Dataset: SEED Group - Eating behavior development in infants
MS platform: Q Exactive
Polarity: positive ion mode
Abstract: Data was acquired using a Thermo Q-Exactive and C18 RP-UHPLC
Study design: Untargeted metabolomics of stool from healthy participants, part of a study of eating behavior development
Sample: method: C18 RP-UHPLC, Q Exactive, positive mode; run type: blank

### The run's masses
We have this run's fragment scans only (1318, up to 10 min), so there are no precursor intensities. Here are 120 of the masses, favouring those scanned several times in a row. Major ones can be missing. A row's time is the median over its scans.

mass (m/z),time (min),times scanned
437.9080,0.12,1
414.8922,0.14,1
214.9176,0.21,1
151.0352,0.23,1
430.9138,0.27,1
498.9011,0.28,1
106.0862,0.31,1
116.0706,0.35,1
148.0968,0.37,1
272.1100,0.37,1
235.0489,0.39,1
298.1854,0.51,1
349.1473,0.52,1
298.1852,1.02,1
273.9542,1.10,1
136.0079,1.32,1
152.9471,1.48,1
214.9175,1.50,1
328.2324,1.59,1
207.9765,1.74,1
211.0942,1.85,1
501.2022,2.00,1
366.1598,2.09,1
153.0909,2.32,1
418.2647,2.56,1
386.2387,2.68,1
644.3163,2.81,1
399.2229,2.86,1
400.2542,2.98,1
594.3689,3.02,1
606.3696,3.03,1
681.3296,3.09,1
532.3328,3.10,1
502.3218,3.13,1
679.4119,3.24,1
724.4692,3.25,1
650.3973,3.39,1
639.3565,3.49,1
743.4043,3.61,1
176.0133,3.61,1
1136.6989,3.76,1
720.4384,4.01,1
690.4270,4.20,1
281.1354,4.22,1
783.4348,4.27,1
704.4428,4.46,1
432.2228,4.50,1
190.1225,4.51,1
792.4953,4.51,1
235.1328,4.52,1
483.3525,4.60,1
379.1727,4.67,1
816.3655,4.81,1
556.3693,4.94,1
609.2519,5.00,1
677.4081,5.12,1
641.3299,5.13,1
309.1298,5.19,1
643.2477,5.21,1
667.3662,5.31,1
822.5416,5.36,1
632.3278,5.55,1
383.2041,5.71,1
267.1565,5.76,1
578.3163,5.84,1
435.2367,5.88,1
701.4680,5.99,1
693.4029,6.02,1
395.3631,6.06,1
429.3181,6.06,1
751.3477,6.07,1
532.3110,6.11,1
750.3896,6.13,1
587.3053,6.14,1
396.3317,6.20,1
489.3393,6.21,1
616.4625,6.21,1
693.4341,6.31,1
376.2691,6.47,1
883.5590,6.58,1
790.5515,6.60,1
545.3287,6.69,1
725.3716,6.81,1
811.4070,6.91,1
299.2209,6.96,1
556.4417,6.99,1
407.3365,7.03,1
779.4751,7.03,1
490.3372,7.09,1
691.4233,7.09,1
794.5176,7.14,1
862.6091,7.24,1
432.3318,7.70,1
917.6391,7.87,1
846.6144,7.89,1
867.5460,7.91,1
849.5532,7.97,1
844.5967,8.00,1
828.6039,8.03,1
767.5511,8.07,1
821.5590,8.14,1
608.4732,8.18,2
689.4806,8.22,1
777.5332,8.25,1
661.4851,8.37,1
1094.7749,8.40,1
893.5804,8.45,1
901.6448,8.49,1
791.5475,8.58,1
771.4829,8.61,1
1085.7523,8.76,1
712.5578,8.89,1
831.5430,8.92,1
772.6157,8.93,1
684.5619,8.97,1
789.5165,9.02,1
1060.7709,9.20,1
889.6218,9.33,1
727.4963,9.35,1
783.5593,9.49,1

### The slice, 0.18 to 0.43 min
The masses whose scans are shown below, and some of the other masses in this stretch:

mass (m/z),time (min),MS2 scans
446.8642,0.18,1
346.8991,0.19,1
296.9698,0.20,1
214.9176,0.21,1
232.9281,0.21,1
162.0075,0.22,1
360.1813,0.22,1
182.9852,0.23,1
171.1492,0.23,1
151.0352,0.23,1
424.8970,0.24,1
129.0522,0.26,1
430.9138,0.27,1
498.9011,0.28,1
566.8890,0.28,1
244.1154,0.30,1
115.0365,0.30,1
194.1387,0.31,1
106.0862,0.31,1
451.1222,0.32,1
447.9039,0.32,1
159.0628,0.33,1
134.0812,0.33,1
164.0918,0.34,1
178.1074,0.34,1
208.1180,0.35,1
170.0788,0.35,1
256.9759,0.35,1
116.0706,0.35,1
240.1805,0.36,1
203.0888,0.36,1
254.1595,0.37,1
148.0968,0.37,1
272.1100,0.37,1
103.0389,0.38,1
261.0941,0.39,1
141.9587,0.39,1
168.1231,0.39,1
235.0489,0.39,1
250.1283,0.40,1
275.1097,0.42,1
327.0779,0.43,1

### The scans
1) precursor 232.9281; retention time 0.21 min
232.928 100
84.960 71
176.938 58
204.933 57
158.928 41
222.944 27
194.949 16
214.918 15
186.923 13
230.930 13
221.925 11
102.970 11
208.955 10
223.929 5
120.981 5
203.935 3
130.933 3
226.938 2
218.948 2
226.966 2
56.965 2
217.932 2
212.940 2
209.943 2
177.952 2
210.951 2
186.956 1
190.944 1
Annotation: Likely inorganic or metal-containing ion. (p = 0.80)

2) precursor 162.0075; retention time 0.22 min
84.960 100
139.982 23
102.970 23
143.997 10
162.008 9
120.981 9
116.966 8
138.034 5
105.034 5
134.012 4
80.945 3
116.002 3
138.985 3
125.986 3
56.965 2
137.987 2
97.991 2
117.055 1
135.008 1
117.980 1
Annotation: Likely metal adduct ion. (p = 0.64)

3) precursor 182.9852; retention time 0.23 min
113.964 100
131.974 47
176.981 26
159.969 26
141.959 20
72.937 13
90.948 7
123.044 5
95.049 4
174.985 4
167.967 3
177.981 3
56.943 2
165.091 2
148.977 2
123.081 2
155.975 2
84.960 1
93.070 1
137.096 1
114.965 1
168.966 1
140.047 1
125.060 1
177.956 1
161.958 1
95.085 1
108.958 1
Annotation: Likely inorganic or metal-containing ion. (p = 0.80)

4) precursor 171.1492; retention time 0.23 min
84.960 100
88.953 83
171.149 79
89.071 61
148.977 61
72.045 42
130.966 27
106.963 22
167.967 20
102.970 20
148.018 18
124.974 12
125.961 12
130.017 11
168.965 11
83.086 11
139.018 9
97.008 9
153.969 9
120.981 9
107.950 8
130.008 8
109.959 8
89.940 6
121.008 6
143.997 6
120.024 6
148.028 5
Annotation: Best ion formula, uncertain: C9H19N2O+. Some main peaks are unassigned, so the spectrum may be mixed.

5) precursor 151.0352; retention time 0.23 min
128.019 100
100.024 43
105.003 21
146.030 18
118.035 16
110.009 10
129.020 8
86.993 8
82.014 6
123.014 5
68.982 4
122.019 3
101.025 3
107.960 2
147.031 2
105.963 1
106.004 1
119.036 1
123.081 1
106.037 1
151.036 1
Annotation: Probably not a sample metabolite as such: magnesium adduct ion, MgC5H7N2O2+. (p = 0.79)

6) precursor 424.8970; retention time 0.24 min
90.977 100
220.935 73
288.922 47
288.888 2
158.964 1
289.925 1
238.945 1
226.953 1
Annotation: Likely inorganic or metal-containing ion. This scan alone may not settle the call. (p = 0.78)

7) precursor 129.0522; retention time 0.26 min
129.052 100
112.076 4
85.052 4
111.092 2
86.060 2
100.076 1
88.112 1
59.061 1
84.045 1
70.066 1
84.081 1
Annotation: Fragments with one fitting formula: 84.045 C4H6NO+, 59.061 C2H7N2+. Commonly read as 84.045 (glutamate or glutamine fragment), though other structures fit.

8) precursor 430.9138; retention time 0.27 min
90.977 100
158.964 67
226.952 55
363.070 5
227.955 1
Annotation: Likely salt cluster ion. (p = 0.84)

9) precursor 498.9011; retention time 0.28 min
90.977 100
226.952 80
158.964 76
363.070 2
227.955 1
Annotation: Likely salt cluster ion. (p = 0.96)

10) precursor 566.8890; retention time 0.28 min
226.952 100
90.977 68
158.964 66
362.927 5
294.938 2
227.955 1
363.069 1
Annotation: Likely salt cluster ion. (p = 0.80)

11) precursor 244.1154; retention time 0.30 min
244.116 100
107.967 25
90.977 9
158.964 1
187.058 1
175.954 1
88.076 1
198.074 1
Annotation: Best ion formula, uncertain: C9H19NNaO5+. This ion alone may not settle the call.

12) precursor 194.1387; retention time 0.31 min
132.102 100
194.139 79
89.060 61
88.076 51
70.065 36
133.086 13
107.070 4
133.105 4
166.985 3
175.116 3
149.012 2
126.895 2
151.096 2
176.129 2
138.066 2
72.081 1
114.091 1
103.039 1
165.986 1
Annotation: Composition C8H20NO4+; not identified further. This scan alone may not settle the call. (p = 0.98).
Peaks:
  70.065 = C4H8N+
  88.076 = C4H10NO+
  89.060 = C4H9O2+
  107.070 = C4H11O3+ (C4H9NO lost)
  132.102 = C6H14NO2+ (C2H6O2 lost)
  194.139 = precursor

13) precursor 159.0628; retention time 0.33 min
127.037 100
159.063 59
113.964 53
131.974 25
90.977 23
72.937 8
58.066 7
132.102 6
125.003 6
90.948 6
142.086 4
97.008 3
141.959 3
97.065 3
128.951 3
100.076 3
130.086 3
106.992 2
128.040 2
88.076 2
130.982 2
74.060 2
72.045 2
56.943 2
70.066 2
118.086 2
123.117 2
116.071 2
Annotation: Neutral losses: CH4O to 127.037.

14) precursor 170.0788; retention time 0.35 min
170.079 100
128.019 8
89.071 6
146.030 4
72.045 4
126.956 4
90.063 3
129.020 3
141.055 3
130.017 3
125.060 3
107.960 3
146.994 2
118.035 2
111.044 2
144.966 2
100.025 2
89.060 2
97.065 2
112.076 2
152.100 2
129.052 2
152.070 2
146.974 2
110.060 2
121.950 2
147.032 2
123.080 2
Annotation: Composition C6H13NNaO3+; not identified further. This ion alone may not settle the call.

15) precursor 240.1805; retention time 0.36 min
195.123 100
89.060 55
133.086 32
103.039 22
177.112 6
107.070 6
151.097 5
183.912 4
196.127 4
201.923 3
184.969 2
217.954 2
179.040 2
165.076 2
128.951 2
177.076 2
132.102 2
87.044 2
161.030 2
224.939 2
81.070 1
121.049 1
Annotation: Likely 3,6,9,12-Tetraoxatetradecan-1-ol, CCOCCOCCOCCOCCO (C10H22O5, [M+NH4]+). (p = 0.72).
Peaks:
  89.060 = C4H9O2+
  103.039 = C4H7O3+
  107.070 = C4H11O3+
  151.097 = C6H15O4+ (C4H11NO lost)
  195.123 = C8H19O5+ (C2H7N lost)
Structure candidates for C10H22O5 [M+NH4]+, most likely first:
  3,6,9,12-Tetraoxatetradecan-1-ol, CCOCCOCCOCCOCCO (72%)
  something else (28%)

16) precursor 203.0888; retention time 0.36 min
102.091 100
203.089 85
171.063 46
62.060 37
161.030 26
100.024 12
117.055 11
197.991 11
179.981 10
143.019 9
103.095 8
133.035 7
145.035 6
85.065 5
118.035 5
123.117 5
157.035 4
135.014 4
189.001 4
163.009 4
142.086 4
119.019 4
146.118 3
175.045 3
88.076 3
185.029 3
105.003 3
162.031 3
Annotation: Best ion formula, uncertain: C7H16NaO5+. This scan alone may not settle the call.

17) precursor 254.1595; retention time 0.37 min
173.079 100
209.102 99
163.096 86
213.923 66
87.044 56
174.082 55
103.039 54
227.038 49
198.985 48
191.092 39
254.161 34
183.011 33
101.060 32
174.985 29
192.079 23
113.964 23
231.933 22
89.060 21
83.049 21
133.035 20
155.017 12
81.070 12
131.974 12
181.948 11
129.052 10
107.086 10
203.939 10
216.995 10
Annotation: Composition C10H24NO6+; not identified further. This scan alone may not settle the call.

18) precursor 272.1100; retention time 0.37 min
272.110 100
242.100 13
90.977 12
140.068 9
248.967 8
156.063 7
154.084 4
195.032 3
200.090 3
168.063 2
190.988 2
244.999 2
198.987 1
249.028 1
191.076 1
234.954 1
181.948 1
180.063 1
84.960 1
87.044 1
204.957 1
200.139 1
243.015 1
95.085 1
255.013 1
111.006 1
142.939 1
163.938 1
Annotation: Neutral losses: CH2O to 242.100, C5H8O4 to 140.068. Fragments with one fitting formula: 87.044 C4H7O2+.

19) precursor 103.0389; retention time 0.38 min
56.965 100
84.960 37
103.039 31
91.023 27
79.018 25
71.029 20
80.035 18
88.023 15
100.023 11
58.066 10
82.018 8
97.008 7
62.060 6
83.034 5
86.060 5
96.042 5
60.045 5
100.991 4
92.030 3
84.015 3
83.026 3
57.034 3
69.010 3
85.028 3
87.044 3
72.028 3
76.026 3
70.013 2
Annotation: Best ion formula, uncertain: C4H7O3+. Some main peaks are unassigned, so the spectrum may be mixed.

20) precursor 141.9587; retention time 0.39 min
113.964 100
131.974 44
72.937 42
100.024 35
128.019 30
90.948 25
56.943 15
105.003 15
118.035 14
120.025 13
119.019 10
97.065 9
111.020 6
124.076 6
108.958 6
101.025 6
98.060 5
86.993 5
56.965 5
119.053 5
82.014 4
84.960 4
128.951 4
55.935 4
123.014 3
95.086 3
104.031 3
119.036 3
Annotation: Probably not a sample metabolite as such: iron adduct ion, FeC3H4NO2+. (p = 0.93)

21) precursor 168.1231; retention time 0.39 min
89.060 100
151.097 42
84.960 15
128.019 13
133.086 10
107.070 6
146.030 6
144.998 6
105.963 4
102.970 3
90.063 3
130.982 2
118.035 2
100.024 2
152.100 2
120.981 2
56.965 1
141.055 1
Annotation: Likely Triethylene glycol, OCCOCCOCCO (C6H14O4, [M+NH4]+). (p = 0.80). Likely class: Organooxygen compounds.
Peaks:
  89.060 = C4H9O2+
  107.070 = C4H11O3+ (C2H7NO lost)
  151.097 = C6H15O4+ (NH3 lost)
Structure candidates for C6H14O4 [M+NH4]+, most likely first:
  Triethylene glycol, OCCOCCOCCO (80%)
  something else (20%)

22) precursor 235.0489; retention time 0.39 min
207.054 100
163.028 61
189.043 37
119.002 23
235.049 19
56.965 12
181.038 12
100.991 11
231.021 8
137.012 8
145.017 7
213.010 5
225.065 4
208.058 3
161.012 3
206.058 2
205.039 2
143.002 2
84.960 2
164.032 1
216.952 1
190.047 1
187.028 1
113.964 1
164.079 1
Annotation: Likely metal adduct ion. (p = 0.90)

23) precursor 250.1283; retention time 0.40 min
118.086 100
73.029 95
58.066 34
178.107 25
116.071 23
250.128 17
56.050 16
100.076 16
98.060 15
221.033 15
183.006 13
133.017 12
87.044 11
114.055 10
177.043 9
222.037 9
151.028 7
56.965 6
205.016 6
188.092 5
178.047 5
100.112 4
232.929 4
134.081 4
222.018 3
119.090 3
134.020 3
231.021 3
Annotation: Likely formula C10H19NO6 ([M+H]+, ion C10H20NO6+). (p = 0.78).
Peaks:
  56.050 = C3H6N+
  58.066 = C3H8N+
  73.029 = C3H5O2+
  87.044 = C4H7O2+
  98.060 = C5H8NO+
  100.076 = C5H10NO+
  114.055 = C5H8NO2+
  116.071 = C5H10NO2+
  118.086 = C5H12NO2+
  178.107 = C7H16NO4+ (C3H4O2 lost)
  188.092 = C8H14NO4+ (C2H6O2 lost)
  250.128 = precursor
Structure candidates for C10H19NO6 [M+H]+, most likely first:
  COC(=O)COC(=O)CCN(CCO)CCO (13%)
  2-[(3R,4R)-3-hydroxypiperidin-4-yl]oxyoxane-3,4,5-triol, OC1CNCCC1OC1OCC(O)C(O)C1O (12%)
  2-[(3R,4R)-4-hydroxypiperidin-3-yl]oxyoxane-3,4,5-triol, OC1CCNCC1OC1OCC(O)C(O)C1O (4%)
  something else (71%)

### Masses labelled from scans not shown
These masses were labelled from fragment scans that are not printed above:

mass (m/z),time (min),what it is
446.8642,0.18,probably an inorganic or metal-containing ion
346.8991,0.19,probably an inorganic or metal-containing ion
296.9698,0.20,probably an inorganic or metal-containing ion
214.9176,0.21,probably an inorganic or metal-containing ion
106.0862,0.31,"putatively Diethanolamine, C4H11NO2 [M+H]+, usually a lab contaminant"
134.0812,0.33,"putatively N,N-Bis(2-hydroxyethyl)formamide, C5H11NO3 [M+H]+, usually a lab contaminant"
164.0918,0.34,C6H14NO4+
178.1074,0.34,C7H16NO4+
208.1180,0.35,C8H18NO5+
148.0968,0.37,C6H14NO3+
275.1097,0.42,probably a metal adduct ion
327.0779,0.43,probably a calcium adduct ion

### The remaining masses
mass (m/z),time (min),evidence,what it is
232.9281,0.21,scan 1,probably an inorganic or metal-containing ion
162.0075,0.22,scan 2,probably a metal adduct ion
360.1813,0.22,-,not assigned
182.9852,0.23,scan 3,probably an inorganic or metal-containing ion
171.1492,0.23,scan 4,tentatively C9H19N2O+ (the spectrum may be mixed)
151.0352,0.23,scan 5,probably a magnesium adduct ion
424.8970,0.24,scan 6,probably an inorganic or metal-containing ion
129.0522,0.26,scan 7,not assigned
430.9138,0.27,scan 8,probably a salt cluster ion
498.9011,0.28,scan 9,probably a salt cluster ion
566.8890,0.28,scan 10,probably a salt cluster ion
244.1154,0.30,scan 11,tentatively C9H19NNaO5+
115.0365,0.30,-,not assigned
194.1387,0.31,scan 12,probably C8H20NO4+
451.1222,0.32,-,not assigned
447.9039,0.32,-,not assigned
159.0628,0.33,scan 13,not assigned
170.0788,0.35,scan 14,probably C6H13NNaO3+
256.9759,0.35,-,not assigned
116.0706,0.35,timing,"probably [M+H-H2O]+ of the molecule that gives 134.0812 (putatively N,N-Bis(2-hydroxyethyl)formamide), usually a lab contaminant"
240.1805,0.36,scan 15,"likely 3,6,9,12-Tetraoxatetradecan-1-ol, C10H22O5 [M+NH4]+, usually a lab contaminant"
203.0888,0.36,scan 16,tentatively C7H16NaO5+
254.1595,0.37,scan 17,probably C10H24NO6+
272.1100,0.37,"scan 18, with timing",probably [M+Na]+ of the molecule that gives 250.1283 (C10H19NO6)
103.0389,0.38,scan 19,tentatively C4H7O3+ (the spectrum may be mixed)
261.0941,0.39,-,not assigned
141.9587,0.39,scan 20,probably an iron adduct ion
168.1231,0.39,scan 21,"likely Triethylene glycol, C6H14O4 [M+NH4]+, usually a lab contaminant"
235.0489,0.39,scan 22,probably a metal adduct ion
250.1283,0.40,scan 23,probably C10H19NO6 [M+H]+

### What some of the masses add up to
- At 0.33 min, 2 masses probably come from one molecule, putatively N,N-Bis(2-hydroxyethyl)formamide (C5H11NO3), usually a lab contaminant: 134.0812 [M+H]+ and 116.0706 [M+H-H2O]+.
- At 0.40 min, 2 masses probably come from one molecule, C10H19NO6: 250.1283 [M+H]+ and 272.1100 [M+Na]+.